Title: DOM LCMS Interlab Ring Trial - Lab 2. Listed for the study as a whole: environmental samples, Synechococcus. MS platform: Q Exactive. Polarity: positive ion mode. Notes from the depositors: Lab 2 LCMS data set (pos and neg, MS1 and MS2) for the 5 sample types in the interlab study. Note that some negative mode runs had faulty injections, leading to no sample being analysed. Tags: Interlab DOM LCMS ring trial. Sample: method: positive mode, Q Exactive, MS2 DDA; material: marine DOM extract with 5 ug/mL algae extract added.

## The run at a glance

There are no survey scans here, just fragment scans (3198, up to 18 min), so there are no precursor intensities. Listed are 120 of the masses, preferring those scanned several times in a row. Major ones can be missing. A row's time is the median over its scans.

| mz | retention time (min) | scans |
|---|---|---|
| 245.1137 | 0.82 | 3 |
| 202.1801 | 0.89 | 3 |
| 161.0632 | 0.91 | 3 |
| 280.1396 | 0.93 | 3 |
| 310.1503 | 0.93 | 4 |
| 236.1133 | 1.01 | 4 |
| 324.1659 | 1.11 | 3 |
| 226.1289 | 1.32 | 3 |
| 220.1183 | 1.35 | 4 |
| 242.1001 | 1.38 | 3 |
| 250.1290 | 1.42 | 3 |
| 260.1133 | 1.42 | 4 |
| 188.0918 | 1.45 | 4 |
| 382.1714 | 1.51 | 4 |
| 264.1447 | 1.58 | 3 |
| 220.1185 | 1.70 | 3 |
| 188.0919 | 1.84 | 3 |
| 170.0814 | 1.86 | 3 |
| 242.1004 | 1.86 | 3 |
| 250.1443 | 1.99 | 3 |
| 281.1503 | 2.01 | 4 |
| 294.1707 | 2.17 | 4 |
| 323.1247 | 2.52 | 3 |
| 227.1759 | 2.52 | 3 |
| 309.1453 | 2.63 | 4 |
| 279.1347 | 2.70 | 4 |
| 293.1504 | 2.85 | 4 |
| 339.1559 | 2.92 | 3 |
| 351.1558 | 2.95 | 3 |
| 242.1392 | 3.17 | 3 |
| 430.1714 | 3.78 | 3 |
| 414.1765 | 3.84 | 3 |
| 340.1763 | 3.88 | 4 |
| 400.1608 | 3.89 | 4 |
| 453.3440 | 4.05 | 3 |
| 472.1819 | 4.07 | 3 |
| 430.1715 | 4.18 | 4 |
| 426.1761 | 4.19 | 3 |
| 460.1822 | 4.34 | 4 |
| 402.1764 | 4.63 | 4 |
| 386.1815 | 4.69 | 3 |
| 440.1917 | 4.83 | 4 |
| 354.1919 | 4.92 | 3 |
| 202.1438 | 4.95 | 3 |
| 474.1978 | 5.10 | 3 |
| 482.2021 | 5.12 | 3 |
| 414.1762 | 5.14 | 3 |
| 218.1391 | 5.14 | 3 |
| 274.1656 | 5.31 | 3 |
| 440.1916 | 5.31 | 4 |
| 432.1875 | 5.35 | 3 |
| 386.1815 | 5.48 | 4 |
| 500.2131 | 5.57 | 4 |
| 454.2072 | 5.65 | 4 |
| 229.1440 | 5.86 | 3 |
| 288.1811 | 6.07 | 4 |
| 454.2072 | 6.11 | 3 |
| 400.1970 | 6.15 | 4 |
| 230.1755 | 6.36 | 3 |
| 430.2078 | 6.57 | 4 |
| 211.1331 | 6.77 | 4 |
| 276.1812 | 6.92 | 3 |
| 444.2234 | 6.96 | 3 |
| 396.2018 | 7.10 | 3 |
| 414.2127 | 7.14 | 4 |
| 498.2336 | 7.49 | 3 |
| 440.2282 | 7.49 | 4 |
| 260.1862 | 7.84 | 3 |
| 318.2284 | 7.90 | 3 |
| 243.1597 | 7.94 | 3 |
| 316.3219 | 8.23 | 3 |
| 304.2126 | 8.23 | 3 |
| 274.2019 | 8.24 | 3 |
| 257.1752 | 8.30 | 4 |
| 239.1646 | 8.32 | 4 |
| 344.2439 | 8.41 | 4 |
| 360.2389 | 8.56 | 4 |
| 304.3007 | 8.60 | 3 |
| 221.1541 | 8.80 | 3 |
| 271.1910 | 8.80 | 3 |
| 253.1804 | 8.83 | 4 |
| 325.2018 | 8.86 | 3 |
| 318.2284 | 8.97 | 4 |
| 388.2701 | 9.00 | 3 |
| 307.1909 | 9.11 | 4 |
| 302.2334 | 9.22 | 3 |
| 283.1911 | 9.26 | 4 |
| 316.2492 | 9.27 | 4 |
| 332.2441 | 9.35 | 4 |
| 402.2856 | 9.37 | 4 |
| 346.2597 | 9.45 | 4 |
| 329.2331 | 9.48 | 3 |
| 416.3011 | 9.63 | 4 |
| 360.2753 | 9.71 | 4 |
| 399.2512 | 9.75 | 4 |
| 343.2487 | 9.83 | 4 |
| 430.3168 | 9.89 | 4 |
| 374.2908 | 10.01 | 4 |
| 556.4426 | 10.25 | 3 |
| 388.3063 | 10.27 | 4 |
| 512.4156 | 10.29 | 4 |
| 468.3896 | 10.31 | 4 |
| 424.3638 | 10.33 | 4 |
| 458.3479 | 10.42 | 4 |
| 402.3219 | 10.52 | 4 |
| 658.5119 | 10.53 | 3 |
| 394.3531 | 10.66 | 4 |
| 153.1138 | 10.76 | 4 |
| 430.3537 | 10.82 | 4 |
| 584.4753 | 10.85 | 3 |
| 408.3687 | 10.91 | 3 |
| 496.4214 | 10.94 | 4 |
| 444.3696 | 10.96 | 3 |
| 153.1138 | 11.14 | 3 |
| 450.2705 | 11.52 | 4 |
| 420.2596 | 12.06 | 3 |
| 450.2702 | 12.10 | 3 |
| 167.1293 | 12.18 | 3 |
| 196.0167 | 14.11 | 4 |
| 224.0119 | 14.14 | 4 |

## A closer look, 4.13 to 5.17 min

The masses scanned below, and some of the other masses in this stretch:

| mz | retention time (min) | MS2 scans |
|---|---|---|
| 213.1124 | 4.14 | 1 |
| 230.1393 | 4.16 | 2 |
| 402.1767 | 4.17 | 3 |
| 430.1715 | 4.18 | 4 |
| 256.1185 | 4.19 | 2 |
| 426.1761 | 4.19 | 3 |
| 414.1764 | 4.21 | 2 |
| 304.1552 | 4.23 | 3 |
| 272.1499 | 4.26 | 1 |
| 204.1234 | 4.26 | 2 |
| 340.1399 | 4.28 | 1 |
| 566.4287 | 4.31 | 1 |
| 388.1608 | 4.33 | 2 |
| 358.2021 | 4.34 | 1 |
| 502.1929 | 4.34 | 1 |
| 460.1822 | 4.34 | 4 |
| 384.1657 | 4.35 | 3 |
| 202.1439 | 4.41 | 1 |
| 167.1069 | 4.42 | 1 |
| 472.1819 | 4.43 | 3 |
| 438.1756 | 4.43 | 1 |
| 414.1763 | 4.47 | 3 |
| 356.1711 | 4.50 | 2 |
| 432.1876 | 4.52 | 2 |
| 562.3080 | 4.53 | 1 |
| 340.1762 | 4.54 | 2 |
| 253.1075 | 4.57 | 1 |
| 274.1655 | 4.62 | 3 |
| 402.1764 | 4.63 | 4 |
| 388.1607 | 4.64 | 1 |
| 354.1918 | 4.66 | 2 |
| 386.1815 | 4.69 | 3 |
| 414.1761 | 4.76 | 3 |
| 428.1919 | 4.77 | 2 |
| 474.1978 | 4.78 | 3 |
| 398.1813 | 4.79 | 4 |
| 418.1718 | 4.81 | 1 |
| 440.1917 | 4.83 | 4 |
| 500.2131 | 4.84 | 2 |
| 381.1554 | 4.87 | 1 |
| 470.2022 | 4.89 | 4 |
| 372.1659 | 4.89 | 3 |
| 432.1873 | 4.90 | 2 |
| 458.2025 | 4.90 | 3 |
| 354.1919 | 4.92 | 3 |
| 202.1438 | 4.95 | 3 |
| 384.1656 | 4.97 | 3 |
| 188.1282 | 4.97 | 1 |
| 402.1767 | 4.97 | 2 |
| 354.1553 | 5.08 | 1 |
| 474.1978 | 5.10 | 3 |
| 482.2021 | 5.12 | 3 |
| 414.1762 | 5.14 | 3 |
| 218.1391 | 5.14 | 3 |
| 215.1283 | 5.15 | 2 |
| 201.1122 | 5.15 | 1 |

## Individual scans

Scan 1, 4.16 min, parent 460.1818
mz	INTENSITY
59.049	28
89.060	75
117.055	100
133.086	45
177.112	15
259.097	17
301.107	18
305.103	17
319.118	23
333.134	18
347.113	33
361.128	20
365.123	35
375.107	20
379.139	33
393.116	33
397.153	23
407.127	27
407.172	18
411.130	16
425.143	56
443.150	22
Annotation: Likely formula C20H26O11 ([M+NH4]+, ion C20H30NO11+). (p = 0.76)

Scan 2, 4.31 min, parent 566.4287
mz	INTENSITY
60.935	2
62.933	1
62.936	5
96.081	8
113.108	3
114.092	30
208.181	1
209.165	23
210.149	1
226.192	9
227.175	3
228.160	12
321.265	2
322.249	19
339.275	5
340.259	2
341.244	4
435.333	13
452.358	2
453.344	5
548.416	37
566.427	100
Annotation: Mass differences fit H2O to 548.416. [M+H]+ of C30H55N5O5; best candidate, uncertain: O=C1CCCCCNC(=O)CCCCCNC(=O)CCCCCNC(=O)CCCCCNC(=O)CCCCCN1. (p = 0.58).
Candidates for C30H55N5O5 [M+H]+, with the chance of each: O=C1CCCCCNC(=O)CCCCCNC(=O)CCCCCNC(=O)CCCCCNC(=O)CCCCCN1 0.58; something else 0.42

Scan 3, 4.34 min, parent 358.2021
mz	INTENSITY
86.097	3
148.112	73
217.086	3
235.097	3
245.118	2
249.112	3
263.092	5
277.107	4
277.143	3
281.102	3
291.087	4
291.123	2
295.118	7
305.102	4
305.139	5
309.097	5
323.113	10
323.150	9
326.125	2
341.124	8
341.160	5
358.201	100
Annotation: By mass alone: 148.112 C10H14N+. Candidate ion formulas, none certain: C21H28NO4+ 0.09.

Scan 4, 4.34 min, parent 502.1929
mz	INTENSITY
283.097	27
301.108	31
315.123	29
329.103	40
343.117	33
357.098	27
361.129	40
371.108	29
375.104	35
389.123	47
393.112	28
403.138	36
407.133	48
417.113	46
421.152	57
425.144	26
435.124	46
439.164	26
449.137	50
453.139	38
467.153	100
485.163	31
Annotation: Ion formula C22H32NO12+; adduct and structure open. (p = 1.00)

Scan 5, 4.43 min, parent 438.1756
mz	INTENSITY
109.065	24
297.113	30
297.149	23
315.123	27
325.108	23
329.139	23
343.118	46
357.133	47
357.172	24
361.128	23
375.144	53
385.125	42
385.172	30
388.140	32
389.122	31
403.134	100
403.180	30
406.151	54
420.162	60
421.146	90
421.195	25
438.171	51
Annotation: By mass alone: 109.065 C7H9O+.

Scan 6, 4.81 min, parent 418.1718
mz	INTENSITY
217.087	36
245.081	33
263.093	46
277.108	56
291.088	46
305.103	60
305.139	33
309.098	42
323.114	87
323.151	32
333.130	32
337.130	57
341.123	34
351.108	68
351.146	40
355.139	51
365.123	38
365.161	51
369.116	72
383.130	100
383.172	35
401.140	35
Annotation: Likely formula C18H24O10 ([M+NH4]+, ion C18H28NO10+). (p = 0.94)

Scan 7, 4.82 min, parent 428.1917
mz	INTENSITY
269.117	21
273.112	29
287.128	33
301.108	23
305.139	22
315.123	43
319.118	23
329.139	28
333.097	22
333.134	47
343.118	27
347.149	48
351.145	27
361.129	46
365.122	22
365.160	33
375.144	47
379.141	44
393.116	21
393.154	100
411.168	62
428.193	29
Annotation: Likely formula C20H26O9 ([M+NH4]+, ion C20H30NO9+). (p = 0.97)

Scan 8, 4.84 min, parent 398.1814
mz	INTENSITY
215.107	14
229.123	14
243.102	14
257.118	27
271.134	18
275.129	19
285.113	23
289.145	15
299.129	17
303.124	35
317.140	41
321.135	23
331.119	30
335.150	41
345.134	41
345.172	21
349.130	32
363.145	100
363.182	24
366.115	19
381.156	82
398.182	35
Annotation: Likely formula C19H24O8 ([M+NH4]+, ion C19H28NO8+). (p = 0.97)

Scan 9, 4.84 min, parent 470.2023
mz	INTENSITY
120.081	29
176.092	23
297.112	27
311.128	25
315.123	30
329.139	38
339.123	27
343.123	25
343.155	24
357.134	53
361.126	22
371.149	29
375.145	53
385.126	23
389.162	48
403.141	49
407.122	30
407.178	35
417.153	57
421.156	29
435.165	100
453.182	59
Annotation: Ion formula C22H32NO10+; adduct and structure open. (p = 1.00)

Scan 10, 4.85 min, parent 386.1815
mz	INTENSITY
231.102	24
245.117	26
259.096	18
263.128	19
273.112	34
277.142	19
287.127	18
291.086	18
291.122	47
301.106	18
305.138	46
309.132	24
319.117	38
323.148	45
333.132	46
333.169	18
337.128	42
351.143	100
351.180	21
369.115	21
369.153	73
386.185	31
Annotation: Likely formula C18H24O8 ([M+NH4]+, ion C18H28NO8+). (p = 1.00)

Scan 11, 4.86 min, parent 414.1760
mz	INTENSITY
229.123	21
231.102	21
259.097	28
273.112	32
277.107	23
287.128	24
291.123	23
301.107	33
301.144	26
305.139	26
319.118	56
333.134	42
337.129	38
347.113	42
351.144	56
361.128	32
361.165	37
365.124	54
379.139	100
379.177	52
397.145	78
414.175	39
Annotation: Likely formula C19H24O9 ([M+NH4]+, ion C19H28NO9+). (p = 0.97)

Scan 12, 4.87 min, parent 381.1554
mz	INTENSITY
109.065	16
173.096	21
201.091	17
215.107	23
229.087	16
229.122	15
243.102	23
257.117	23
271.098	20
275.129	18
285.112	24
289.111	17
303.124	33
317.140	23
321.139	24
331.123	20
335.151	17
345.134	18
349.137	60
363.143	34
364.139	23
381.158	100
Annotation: Mass differences fit 2 H2O to 345.134, CH2O2 to 335.151, CH2O2 + H2O to 317.140, C6H12O6 to 201.091. By mass alone: 109.065 C7H9O+.

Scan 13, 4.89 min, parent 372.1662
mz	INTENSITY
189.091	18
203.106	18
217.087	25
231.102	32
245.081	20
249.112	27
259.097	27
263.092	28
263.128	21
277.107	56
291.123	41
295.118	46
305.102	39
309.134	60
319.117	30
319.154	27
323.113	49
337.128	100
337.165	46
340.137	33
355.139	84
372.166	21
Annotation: Likely formula C17H22O8 ([M+NH4]+, ion C17H26NO8+). (p = 0.98)

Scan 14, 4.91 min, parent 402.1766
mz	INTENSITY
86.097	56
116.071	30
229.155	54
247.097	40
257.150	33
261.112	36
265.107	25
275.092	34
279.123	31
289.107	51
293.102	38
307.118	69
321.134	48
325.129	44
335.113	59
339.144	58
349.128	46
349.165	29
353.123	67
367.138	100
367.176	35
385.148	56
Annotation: Ion formula C18H28NO9+; adduct and structure open. (p = 1.00)

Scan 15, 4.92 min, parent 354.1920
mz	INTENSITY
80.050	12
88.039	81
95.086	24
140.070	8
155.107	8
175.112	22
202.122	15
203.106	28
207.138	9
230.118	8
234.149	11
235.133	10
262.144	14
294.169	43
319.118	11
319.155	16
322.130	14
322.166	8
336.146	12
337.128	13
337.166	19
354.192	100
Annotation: Ion formula C18H28NO6+; adduct and structure open. (p = 1.00)

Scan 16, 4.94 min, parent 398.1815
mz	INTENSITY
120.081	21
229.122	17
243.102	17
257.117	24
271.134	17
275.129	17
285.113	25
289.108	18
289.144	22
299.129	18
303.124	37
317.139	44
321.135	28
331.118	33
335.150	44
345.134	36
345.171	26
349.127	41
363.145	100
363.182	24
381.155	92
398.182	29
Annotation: Ion formula C19H28NO8+; adduct and structure open. (p = 1.00)

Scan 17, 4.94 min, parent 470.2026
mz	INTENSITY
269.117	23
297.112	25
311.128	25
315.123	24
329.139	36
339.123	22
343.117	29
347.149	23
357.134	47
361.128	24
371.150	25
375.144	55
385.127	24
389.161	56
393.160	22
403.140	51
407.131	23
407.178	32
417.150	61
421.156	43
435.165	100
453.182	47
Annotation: Ion formula C22H32NO10+; adduct and structure open. (p = 1.00)

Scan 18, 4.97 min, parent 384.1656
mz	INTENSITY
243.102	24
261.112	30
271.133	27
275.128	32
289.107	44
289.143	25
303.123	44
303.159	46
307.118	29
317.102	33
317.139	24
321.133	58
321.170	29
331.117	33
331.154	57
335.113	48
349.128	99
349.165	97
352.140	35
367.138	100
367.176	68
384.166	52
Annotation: Ion formula C18H26NO8+; adduct and structure open. (p = 0.99)

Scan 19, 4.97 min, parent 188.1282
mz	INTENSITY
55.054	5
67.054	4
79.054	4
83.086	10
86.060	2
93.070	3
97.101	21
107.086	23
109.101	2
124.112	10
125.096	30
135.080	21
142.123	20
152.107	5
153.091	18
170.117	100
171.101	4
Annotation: Likely formula C9H17NO3 ([M+H]+, ion C9H18NO3+). (p = 0.98).
Candidates for C9H17NO3 [M+H]+, with the chance of each: 9-amino-9-oxononanoic acid, NC(=O)CCCCCCCC(=O)O 0.33; 8-amino-7-oxononanoic acid, CC(N)C(=O)CCCCCC(=O)O 0.07; 8-amino-2-methyl-8-oxooctanoic acid, CC(CCCCCC(N)=O)C(=O)O 0.05; something else 0.55

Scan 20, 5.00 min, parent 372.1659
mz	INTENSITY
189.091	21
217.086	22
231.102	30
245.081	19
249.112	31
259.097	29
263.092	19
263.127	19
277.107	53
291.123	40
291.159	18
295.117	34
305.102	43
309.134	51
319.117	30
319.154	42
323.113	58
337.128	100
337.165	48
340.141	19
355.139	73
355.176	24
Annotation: Likely formula C17H22O8 ([M+NH4]+, ion C17H26NO8+). (p = 0.98)

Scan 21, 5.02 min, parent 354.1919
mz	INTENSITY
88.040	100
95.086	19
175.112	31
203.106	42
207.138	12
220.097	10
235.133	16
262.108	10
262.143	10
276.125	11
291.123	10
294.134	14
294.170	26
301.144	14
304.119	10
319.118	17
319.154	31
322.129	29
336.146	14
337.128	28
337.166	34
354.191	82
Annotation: Ion formula C18H28NO6+; adduct and structure open. (p = 1.00)

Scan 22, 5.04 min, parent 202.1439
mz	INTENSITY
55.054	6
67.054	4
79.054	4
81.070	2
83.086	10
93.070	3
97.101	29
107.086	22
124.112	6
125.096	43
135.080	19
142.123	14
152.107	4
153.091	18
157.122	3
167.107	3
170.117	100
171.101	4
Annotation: Ion formula C10H20NO3+; adduct and structure open. (p = 1.00)

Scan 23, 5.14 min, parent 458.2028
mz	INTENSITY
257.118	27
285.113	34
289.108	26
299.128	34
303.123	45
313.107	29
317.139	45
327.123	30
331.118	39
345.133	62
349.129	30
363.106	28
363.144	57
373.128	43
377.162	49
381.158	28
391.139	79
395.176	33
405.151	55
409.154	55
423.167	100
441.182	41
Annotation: Likely formula C21H28O10 ([M+NH4]+, ion C21H32NO10+). (p = 0.96)

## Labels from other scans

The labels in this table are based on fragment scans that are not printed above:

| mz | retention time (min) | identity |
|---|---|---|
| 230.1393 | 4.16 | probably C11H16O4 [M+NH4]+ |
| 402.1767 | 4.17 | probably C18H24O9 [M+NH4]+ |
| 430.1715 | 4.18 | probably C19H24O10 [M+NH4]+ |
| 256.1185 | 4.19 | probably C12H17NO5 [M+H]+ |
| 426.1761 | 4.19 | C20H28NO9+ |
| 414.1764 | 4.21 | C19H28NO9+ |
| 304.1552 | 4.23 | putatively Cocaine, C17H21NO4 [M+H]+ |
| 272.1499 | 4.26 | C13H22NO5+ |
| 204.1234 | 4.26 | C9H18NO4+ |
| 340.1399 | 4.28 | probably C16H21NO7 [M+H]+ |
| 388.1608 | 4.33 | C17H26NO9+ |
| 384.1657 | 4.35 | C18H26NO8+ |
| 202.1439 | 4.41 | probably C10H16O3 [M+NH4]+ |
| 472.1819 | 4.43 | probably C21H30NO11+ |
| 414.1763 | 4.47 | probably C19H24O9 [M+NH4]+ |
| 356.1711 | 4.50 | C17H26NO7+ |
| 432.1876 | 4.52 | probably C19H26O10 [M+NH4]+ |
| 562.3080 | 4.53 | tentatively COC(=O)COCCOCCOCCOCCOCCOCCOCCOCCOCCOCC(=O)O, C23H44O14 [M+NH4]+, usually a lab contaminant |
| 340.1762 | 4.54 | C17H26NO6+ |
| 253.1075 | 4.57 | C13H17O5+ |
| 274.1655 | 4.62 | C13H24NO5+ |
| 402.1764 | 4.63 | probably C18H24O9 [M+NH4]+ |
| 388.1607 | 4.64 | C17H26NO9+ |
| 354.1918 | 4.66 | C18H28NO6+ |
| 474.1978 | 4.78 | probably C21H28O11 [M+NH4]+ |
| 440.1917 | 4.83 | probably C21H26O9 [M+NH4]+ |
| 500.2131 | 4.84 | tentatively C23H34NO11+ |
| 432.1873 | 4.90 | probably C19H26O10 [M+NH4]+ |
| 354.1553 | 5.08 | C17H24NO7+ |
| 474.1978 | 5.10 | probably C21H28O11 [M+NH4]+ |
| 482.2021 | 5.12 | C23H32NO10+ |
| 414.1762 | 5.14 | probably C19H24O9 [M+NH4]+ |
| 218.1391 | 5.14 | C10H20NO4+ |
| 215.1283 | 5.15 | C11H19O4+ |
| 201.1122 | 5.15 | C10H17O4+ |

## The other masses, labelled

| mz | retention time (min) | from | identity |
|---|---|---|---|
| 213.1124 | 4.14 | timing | probably [M+H]+ of the molecule that gives 230.1393 (C11H16O4) |
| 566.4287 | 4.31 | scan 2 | tentatively O=C1CCCCCNC(=O)CCCCCNC(=O)CCCCCNC(=O)CCCCCNC(=O)CCCCCN1, C30H55N5O5 [M+H]+, usually a lab contaminant |
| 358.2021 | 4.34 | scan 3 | unlabelled |
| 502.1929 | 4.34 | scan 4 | C22H32NO12+ |
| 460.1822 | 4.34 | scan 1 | probably C20H26O11 [M+NH4]+ |
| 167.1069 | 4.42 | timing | probably [M+H-H2O]+ of the molecule that gives 202.1439 (C10H16O3) |
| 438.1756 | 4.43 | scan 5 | unlabelled |
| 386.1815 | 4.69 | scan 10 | probably C18H24O8 [M+NH4]+ |
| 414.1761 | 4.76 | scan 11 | probably C19H24O9 [M+NH4]+ |
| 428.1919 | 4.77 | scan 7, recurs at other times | probably C20H26O9 [M+NH4]+ (perhaps background, or a peak's tail) |
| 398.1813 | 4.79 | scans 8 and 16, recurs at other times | probably C19H24O8 [M+NH4]+ (perhaps background, or a peak's tail) |
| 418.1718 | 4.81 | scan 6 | probably C18H24O10 [M+NH4]+ |
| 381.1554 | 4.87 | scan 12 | unlabelled |
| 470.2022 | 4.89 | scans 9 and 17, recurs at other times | C22H32NO10+ (perhaps background, or a peak's tail) |
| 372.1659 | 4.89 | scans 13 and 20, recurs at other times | probably C17H22O8 [M+NH4]+ (perhaps background, or a peak's tail) |
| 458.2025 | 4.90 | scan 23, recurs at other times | probably C21H28O10 [M+NH4]+ (perhaps background, or a peak's tail) |
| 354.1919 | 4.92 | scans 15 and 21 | C18H28NO6+ |
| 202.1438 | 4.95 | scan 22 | C10H20NO3+ |
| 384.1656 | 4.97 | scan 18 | C18H26NO8+ |
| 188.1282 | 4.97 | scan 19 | probably C9H17NO3 [M+H]+ |
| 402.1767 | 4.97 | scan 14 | C18H28NO9+ |

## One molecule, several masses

- At 4.16 min, 2 masses probably come from one molecule, C11H16O4: 230.1393 [M+NH4]+ and 213.1124 [M+H]+.
- At 4.41 min, 2 masses probably come from one molecule, C10H16O3: 202.1439 [M+NH4]+ and 167.1069 [M+H-H2O]+.